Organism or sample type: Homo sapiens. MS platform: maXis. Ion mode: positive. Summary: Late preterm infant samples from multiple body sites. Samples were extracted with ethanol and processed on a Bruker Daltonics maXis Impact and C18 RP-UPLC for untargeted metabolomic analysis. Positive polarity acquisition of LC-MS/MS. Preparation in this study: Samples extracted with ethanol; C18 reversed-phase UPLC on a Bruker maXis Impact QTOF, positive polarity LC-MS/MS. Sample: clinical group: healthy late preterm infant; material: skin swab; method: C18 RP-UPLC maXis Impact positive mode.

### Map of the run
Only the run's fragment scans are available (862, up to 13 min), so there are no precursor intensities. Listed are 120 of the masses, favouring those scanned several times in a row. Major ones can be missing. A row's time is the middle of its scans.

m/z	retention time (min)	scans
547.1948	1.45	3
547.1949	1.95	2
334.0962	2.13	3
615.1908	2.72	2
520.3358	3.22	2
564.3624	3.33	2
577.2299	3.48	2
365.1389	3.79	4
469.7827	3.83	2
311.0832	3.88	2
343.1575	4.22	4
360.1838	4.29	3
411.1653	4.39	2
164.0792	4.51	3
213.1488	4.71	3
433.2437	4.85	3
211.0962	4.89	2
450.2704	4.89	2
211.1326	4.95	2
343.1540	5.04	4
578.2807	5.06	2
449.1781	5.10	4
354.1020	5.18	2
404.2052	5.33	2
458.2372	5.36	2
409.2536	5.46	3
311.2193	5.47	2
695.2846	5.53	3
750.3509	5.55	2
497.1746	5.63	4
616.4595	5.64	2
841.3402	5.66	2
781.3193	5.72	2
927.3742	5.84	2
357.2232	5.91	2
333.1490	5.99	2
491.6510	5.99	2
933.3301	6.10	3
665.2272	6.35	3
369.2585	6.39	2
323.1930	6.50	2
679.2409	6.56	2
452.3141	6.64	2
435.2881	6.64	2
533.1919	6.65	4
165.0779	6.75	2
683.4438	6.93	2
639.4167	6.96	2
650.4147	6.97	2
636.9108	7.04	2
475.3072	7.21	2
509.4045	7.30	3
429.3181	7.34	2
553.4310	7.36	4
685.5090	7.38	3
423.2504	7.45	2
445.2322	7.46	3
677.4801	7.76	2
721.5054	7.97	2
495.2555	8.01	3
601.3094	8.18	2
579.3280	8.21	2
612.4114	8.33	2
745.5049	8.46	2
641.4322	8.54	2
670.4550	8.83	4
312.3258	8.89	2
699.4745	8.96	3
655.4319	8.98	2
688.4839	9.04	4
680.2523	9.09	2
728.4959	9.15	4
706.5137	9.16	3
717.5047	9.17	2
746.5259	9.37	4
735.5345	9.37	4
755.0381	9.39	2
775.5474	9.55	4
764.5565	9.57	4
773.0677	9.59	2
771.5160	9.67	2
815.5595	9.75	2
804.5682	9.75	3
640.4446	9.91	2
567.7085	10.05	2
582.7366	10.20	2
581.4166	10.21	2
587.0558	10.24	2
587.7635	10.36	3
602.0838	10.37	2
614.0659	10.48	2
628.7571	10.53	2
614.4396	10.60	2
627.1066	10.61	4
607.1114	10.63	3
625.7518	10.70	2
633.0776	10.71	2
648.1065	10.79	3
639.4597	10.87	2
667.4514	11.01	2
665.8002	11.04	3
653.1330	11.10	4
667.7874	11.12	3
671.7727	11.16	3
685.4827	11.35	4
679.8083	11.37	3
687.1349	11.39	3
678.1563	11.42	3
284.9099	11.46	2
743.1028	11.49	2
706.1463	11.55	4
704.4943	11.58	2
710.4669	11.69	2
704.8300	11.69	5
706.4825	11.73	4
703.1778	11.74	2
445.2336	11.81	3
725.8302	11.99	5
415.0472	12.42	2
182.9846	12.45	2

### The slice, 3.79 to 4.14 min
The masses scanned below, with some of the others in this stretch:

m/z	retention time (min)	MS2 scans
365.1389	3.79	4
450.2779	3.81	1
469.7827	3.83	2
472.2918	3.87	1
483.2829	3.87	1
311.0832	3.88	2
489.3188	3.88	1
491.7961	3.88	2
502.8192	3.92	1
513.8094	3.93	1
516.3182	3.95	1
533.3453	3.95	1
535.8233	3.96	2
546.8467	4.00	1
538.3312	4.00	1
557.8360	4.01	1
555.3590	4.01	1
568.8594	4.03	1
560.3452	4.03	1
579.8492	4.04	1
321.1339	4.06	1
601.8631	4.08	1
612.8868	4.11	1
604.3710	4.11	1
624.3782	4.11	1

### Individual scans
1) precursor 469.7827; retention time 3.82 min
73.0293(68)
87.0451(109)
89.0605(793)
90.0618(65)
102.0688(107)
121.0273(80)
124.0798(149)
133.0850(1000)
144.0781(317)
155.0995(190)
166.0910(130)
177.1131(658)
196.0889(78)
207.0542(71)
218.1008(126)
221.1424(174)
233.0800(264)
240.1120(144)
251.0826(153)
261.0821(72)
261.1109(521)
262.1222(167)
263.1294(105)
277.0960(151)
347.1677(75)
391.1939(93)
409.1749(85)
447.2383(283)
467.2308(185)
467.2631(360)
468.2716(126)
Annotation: By mass alone: 89.0605 C4H9O2+, 87.0451 C4H7O2+, 73.0293 C3H5O2+. Commonly read as 89.0605 (polyethylene glycol unit), though other structures fit.

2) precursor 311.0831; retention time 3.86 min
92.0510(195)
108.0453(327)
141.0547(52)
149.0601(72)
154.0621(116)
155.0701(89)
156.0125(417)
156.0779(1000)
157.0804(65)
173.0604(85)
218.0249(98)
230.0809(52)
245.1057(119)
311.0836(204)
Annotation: Likely Sulfadimethoxine, COc1cc(NS(=O)(=O)c2ccc(N)cc2)nc(OC)n1 (C12H14N4O4S, [M+H]+). Likely class: Benzene and substituted derivatives.
Peaks:
  311.0836 C12H15N4O4S+ (precursor)
  245.1057 C12H13N4O2+ (loss of H2O2S)
  156.0779 C6H10N3O2+
  156.0125 C6H6NO2S+
  155.0701 C8H11O3+
  154.0621 C6H8N3O2+
  149.0601 C9H9O2+
  141.0547 C7H9O3+
  108.0453 C6H6NO+
Ranked candidates for C12H14N4O4S [M+H]+:
  Sulfadimethoxine, COc1cc(NS(=O)(=O)c2ccc(N)cc2)nc(OC)n1 (0.79)
  sulphamoprine, COc1cc(OC)nc(NS(=O)(=O)c2ccc(N)cc2)n1 (0.09)
  Sulfadoxine, COc1ncnc(NS(=O)(=O)c2ccc(N)cc2)c1OC (0.05)
  not listed (0.07)

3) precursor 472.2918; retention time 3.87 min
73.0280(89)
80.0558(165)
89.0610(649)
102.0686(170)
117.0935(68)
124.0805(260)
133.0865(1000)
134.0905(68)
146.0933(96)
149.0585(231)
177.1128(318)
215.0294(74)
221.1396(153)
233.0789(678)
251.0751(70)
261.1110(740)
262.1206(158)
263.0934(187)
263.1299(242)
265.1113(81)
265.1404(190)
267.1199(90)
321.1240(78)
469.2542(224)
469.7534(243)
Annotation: Ion formula probably C24H42NO8+. A better scan would help confirm this.
Peaks:
  267.1199 C14H19O5+
  251.0751 C9H15O8+
  233.0789 C13H13O4+
  221.1396 C10H21O5+
  177.1128 C8H17O4+
  149.0585 C9H9O2+
  133.0865 C6H13O3+
  89.0610 C4H9O2+
  73.0280 C3H5O2+

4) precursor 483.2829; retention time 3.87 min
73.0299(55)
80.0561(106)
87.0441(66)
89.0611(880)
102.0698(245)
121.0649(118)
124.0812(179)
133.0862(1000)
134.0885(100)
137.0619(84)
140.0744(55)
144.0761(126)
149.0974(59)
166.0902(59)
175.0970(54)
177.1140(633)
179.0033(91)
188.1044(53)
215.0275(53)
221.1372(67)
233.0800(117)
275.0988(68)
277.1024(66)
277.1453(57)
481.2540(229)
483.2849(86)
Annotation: By mass alone: 89.0611 C4H9O2+, 87.0441 C4H7O2+, 73.0299 C3H5O2+. Commonly read as 89.0611 (polyethylene glycol unit), though other structures fit.

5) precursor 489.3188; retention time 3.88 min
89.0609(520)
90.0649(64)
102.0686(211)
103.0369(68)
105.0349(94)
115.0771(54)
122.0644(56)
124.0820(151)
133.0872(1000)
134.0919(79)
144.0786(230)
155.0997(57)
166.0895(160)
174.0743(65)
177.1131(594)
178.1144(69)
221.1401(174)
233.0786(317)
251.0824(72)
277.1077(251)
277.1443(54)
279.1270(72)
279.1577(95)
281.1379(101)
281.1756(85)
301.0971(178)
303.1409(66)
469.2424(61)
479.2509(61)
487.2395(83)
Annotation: By mass alone: 115.0771 C6H11O2+, 89.0609 C4H9O2+. Commonly read as 89.0609 (polyethylene glycol unit), though other structures fit.

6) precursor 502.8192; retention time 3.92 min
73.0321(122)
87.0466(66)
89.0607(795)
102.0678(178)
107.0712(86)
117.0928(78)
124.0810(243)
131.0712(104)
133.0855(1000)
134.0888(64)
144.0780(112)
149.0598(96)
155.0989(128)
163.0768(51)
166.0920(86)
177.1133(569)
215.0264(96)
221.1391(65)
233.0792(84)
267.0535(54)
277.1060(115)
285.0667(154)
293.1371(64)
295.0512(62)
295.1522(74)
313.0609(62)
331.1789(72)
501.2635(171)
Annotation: By mass alone: 117.0928 C6H13O2+, 89.0607 C4H9O2+. Commonly read as 89.0607 (polyethylene glycol unit), though other structures fit.

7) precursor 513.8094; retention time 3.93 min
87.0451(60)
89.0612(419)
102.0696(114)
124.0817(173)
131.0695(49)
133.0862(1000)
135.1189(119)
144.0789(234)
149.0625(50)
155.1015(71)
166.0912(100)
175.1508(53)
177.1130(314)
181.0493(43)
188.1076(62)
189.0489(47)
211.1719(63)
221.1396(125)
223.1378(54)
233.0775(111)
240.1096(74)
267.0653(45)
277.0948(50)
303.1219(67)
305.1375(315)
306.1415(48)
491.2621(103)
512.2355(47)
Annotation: By mass alone: 89.0612 C4H9O2+, 87.0451 C4H7O2+. Commonly read as 89.0612 (polyethylene glycol unit), though other structures fit.

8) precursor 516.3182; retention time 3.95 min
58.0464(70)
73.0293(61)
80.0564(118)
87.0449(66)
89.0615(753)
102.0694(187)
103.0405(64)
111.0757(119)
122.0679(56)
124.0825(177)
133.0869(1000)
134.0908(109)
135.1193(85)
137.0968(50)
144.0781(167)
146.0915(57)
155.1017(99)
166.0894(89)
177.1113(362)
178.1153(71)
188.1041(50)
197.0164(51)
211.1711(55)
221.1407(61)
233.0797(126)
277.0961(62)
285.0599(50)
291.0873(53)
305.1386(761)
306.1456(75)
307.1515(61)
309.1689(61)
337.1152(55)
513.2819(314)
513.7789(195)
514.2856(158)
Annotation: Ion formula probably C26H46NO9+. A better scan would help confirm this.
Peaks:
  309.1689 C17H25O5+
  233.0797 C13H13O4+
  211.1711 C13H23O2+
  177.1113 C8H17O4+
  137.0968 C9H13O+
  133.0869 C6H13O3+
  103.0405 C4H7O3+
  89.0615 C4H9O2+
  87.0449 C4H7O2+
  73.0293 C3H5O2+

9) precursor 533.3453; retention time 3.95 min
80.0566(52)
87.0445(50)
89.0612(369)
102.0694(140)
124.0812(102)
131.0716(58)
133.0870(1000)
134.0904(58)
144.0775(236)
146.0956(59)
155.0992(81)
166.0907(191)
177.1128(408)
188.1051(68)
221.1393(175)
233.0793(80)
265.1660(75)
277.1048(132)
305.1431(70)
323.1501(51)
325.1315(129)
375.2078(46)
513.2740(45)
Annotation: By mass alone: 89.0612 C4H9O2+, 87.0445 C4H7O2+. Commonly read as 89.0612 (polyethylene glycol unit), though other structures fit.

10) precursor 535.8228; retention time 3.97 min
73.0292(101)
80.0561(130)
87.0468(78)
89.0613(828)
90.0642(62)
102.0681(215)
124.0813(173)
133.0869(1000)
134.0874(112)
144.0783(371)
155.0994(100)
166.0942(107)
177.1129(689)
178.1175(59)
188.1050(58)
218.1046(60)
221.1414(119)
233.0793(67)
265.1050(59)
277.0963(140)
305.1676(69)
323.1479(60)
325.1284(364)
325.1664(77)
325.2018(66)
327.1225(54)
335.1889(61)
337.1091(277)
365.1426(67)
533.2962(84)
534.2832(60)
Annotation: By mass alone: 89.0613 C4H9O2+, 73.0292 C3H5O2+. Commonly read as 89.0613 (polyethylene glycol unit), though other structures fit.

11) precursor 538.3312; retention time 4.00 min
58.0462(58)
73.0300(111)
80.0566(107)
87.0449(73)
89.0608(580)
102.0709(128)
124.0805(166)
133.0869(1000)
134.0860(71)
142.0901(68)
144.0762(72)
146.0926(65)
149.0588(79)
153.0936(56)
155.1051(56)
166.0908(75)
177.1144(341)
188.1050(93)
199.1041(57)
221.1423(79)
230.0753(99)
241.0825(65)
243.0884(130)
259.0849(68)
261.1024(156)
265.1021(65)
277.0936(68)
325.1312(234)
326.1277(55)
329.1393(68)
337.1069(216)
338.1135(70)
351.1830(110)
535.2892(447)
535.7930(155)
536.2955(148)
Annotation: By mass alone: 89.0608 C4H9O2+, 87.0449 C4H7O2+, 73.0300 C3H5O2+. Commonly read as 89.0608 (polyethylene glycol unit), though other structures fit.

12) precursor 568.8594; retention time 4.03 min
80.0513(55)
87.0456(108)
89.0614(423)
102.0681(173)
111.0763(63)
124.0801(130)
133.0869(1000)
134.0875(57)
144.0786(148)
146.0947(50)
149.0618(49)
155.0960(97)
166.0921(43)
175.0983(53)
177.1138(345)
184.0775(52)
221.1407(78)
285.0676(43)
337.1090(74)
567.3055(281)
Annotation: By mass alone: 89.0614 C4H9O2+, 87.0456 C4H7O2+, 80.0513 C5H6N+. Commonly read as 89.0614 (polyethylene glycol unit), though other structures fit.

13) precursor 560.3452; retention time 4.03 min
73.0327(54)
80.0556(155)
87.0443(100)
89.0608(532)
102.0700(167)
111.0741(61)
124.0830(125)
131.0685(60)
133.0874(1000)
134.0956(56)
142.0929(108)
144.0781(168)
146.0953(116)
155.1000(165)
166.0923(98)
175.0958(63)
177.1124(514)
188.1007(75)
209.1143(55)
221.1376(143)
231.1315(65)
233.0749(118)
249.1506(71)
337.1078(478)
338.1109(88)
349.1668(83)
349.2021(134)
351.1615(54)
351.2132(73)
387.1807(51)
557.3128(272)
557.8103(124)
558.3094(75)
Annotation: By mass alone: 89.0608 C4H9O2+, 87.0443 C4H7O2+. Commonly read as 89.0608 (polyethylene glycol unit), though other structures fit.

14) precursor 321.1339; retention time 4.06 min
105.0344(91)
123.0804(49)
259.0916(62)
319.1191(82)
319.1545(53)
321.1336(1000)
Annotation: Ion formula probably C17H21O6+. A better scan would help confirm this.

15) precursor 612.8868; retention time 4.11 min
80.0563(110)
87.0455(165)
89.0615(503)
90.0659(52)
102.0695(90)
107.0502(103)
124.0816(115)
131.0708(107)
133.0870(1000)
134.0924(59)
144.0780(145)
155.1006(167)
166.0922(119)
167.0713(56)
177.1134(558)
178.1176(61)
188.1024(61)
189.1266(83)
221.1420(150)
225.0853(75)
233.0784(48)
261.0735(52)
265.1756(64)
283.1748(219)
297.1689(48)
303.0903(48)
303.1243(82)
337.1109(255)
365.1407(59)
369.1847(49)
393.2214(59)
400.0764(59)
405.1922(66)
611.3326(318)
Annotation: By mass alone: 89.0615 C4H9O2+, 87.0455 C4H7O2+. Commonly read as 89.0615 (polyethylene glycol unit), though other structures fit.

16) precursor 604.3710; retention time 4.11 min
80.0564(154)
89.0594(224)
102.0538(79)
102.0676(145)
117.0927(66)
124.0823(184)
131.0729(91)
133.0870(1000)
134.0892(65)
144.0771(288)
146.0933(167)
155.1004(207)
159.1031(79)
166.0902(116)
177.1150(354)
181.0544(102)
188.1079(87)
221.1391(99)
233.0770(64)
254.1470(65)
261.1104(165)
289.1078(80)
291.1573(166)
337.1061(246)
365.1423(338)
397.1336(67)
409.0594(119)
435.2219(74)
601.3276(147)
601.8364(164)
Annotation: By mass alone: 117.0927 C6H13O2+, 102.0538 C4H8NO2+, 89.0594 C4H9O2+. Commonly read as 89.0594 (polyethylene glycol unit), though other structures fit.

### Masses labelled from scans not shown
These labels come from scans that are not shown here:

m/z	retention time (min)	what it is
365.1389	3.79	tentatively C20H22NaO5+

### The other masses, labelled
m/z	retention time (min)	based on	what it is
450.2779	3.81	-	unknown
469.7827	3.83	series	likely an ethoxylated polymer, one of a series 44.026 Da apart in neutral mass
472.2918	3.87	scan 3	tentatively C24H42NO8+
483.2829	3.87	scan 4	unknown
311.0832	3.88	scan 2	likely Sulfadimethoxine, C12H14N4O4S [M+H]+, often an added standard
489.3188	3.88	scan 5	unknown
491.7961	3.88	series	likely an ethoxylated polymer, one of a series 44.026 Da apart in neutral mass
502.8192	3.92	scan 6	unknown
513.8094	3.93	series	likely an ethoxylated polymer, one of a series 44.026 Da apart in neutral mass
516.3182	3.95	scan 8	tentatively C26H46NO9+
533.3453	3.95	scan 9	unknown
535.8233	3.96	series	likely an ethoxylated polymer, one of a series 44.026 Da apart in neutral mass
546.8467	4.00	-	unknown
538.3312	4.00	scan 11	unknown
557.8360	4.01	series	likely an ethoxylated polymer, one of a series 44.026 Da apart in neutral mass
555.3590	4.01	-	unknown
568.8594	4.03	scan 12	unknown
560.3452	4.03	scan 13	unknown
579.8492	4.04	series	likely an ethoxylated polymer, one of a series 44.026 Da apart in neutral mass
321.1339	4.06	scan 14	tentatively C17H21O6+
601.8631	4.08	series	likely an ethoxylated polymer, one of a series 44.026 Da apart in neutral mass
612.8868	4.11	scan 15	unknown
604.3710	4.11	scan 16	unknown
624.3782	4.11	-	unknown